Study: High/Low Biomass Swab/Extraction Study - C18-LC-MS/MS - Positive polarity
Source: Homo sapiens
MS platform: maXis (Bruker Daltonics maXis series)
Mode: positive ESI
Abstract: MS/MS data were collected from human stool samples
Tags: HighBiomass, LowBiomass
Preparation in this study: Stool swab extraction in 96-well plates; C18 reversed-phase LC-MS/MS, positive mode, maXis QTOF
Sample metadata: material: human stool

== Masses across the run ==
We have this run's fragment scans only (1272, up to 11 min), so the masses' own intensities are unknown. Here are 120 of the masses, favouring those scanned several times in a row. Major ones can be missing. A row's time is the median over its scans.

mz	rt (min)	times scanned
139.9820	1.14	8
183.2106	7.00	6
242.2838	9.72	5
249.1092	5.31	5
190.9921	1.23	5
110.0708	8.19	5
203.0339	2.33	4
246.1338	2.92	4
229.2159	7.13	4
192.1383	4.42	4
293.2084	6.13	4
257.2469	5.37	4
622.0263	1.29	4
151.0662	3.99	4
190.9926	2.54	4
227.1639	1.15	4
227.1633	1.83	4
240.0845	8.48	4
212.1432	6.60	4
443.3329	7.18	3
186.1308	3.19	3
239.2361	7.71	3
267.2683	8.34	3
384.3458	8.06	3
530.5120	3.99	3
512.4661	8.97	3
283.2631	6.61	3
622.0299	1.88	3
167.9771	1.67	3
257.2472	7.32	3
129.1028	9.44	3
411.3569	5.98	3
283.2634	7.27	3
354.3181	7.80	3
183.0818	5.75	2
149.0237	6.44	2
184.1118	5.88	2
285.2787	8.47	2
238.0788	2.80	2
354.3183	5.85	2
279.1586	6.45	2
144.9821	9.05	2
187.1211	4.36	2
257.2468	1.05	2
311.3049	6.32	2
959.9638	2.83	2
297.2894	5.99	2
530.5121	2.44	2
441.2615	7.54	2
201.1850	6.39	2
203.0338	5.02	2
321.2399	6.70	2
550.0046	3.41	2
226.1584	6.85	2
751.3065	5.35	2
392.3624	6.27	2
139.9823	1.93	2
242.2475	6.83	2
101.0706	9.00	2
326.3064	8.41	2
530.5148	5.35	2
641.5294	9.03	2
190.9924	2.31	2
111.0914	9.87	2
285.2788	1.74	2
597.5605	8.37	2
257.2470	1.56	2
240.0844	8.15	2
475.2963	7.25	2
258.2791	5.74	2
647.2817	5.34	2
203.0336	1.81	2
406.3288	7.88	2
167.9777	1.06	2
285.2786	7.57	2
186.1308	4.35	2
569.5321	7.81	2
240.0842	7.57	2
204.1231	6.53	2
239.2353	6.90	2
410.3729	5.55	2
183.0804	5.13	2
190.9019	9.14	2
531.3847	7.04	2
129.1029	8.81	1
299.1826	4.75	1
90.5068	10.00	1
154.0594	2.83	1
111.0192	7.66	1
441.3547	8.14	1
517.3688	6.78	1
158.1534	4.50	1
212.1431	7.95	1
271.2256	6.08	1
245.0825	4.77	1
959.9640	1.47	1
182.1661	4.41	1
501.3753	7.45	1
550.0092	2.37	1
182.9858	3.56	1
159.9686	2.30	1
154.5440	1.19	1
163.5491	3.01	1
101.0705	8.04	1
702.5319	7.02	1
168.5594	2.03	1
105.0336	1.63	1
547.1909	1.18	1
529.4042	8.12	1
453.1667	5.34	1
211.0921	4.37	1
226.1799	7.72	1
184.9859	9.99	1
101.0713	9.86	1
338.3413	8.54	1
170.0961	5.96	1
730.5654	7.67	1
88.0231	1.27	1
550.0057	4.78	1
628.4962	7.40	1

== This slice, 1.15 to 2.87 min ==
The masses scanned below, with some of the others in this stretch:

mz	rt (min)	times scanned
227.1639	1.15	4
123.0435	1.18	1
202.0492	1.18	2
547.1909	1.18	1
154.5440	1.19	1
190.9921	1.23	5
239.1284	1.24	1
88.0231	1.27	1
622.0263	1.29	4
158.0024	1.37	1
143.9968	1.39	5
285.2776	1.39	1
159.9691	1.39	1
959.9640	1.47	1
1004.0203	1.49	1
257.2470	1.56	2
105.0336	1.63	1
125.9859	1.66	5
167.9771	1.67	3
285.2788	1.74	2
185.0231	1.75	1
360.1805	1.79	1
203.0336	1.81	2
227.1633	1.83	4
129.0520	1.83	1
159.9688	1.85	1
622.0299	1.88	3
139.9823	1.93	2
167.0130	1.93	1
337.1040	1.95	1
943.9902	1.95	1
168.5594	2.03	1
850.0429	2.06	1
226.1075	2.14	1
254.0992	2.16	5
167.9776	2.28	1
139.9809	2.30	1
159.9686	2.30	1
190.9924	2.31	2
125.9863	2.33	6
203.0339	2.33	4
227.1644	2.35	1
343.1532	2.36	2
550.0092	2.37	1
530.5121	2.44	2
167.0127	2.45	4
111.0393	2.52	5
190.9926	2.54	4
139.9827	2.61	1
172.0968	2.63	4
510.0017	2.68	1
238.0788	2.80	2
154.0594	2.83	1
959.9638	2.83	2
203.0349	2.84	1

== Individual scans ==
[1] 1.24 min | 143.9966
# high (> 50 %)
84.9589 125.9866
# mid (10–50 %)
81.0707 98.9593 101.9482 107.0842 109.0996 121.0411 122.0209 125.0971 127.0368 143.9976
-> Reads as inorganic or metal-containing ion. A better scan would help confirm this. (p = 0.58)

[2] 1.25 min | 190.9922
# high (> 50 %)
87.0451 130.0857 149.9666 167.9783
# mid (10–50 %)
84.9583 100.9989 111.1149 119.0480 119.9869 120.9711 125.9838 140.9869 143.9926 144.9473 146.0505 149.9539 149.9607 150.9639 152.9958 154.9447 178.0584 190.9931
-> Unassigned.

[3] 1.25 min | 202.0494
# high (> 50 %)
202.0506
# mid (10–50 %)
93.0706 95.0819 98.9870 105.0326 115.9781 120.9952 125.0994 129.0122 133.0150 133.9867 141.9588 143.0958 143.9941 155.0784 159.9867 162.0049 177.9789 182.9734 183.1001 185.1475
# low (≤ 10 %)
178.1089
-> Losses from the precursor: C5H8 to 133.9867. Small ions: 93.0706 C7H9+.

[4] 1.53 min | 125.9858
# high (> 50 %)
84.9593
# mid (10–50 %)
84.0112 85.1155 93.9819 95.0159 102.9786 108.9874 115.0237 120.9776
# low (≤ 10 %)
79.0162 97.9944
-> Reads as inorganic or metal-containing ion. A better scan would help confirm this. (p = 0.74)

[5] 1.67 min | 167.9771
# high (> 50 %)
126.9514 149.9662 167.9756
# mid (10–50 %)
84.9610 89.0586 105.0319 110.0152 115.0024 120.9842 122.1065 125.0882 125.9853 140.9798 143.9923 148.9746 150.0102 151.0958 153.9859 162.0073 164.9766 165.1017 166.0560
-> Losses from the precursor: H2O to 149.9662.

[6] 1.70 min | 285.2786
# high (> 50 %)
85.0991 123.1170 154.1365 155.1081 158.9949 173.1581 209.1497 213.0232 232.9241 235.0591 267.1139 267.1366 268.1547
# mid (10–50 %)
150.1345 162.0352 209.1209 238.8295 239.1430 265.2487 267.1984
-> No confident match or formula.

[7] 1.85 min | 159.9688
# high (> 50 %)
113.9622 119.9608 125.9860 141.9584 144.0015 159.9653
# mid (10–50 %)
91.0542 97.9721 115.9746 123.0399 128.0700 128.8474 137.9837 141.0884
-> Losses from the precursor: H2O to 141.9584, CH2O2 to 113.9622.

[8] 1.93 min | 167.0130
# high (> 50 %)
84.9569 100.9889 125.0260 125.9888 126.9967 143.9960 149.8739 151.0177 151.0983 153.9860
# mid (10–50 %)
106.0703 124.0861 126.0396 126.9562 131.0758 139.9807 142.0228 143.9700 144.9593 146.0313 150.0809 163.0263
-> Ion formula probably C11H3O2+. May be an in-source fragment. Some main peaks are unassigned, so the spectrum may be mixed.

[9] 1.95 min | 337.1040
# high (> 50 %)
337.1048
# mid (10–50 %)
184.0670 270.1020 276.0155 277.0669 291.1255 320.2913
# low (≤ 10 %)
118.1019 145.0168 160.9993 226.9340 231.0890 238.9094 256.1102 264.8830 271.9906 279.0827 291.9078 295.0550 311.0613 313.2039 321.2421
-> Losses from the precursor: C3H6 to 295.0550. Ion formula probably C18H18NaO5+. This ion alone may not settle the call.

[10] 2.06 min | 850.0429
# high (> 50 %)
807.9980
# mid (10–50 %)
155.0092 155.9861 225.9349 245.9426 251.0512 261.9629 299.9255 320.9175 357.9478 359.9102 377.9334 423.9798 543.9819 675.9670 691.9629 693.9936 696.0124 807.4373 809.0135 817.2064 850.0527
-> Losses from the precursor: C3H6 to 807.9980.

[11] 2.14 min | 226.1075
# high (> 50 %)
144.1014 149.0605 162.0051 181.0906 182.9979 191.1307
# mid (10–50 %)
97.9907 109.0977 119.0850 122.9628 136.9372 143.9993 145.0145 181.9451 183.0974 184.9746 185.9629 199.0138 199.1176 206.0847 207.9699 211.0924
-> Assigned product ions: 149.0605 C9H9O2+, 144.1014 C7H14NO2+, 119.0850 C9H11+. Ion formula probably C11H16NO4+. Some main peaks are unassigned, so the spectrum may be mixed.

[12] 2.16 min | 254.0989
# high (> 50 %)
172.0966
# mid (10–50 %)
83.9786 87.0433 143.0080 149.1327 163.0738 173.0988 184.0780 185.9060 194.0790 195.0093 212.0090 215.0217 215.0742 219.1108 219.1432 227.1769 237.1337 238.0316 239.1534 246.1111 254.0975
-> Losses from the precursor: C2H4O2 to 194.0790. Ion formula probably C10H17NNaO5+. This ion alone may not settle the call. Some main peaks are unassigned, so the spectrum may be mixed.

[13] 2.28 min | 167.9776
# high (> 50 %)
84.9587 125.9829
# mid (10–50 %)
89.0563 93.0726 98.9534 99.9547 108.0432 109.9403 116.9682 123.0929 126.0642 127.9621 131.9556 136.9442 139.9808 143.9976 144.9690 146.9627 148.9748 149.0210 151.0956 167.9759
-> Losses from the precursor: 2 H2O to 131.9556.

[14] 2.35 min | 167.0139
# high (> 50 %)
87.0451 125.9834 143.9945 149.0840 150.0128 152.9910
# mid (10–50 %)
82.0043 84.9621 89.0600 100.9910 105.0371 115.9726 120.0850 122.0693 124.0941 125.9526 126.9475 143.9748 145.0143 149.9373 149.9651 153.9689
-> No confident match or formula.

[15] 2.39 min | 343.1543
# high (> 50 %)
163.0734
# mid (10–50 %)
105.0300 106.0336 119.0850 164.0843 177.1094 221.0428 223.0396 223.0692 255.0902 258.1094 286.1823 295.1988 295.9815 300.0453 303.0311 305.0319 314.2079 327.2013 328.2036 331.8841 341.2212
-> Ion formula probably C20H23O5+. Some main peaks are unassigned, so the spectrum may be mixed.

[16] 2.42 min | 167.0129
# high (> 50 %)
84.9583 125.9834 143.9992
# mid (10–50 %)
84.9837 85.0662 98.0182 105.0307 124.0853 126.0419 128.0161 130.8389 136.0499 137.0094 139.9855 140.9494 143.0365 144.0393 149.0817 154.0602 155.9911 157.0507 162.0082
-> Unassigned.

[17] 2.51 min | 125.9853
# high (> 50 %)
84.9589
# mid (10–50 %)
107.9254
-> Reads as inorganic or metal-containing ion. A better scan would help confirm this. (p = 0.57)

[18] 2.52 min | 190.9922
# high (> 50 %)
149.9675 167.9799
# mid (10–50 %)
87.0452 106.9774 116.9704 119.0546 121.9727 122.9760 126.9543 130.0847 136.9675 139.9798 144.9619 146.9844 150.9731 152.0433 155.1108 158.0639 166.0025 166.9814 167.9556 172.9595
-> Unassigned.

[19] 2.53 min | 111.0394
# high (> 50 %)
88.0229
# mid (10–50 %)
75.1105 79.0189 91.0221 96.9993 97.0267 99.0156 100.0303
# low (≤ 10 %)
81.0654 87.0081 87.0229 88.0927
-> Unassigned.

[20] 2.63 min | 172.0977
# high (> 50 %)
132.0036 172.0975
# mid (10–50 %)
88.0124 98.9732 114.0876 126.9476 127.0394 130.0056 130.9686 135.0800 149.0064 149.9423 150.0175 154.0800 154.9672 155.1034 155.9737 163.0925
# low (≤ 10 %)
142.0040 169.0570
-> Losses from the precursor: C2H7N to 127.0394. Ion formula probably C8H14NO3+. A better scan would help confirm this. Some main peaks are unassigned, so the spectrum may be mixed.

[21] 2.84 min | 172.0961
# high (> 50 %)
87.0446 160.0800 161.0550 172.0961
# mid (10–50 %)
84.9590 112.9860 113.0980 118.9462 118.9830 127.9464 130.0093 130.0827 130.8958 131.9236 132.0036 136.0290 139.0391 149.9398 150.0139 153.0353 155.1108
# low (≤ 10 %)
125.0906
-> Ion formula probably C8H14NO3+. A better scan would help confirm this. Some main peaks are unassigned, so the spectrum may be mixed.

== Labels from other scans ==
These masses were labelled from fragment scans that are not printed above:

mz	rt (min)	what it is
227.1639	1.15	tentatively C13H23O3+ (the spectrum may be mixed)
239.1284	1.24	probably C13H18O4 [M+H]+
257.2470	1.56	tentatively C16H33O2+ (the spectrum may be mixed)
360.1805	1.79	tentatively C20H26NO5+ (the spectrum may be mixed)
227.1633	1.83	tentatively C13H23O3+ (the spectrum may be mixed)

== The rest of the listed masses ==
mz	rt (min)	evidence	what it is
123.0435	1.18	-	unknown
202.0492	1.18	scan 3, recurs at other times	unknown (perhaps background, or a peak's tail)
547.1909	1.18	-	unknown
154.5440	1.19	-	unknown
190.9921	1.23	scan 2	unknown
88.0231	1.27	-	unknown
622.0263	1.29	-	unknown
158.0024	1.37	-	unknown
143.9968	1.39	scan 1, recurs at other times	probably an inorganic or metal-containing ion (perhaps background, or a peak's tail)
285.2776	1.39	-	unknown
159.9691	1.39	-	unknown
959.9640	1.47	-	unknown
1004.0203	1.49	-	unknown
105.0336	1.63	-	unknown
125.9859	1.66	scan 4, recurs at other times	probably an inorganic or metal-containing ion (perhaps background, or a peak's tail)
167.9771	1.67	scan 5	unknown
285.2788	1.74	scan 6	unknown
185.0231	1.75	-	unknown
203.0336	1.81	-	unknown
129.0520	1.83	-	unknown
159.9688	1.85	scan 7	unknown
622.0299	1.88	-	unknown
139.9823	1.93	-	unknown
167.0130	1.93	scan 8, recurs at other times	tentatively C11H3O2+ (the spectrum may be mixed) (perhaps background, or a peak's tail)
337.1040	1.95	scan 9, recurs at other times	tentatively C18H18NaO5+ (perhaps background, or a peak's tail)
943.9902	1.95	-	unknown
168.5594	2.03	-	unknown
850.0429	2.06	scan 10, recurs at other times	unknown (perhaps background, or a peak's tail)
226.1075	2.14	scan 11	tentatively C11H16NO4+ (the spectrum may be mixed)
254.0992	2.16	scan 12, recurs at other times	tentatively C10H17NNaO5+ (the spectrum may be mixed) (perhaps background, or a peak's tail)
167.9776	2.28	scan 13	unknown
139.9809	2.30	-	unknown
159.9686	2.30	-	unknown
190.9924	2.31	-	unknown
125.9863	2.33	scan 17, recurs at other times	probably an inorganic or metal-containing ion (perhaps background, or a peak's tail)
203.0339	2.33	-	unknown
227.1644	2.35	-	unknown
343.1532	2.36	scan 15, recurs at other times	tentatively C20H23O5+ (the spectrum may be mixed) (perhaps background, or a peak's tail)
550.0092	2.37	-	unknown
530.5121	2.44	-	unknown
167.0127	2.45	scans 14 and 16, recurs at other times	unknown (perhaps background, or a peak's tail)
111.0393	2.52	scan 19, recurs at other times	unknown (perhaps background, or a peak's tail)
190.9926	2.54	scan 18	unknown
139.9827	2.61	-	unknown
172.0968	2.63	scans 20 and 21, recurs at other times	tentatively C8H14NO3+ (the spectrum may be mixed) (perhaps background, or a peak's tail)
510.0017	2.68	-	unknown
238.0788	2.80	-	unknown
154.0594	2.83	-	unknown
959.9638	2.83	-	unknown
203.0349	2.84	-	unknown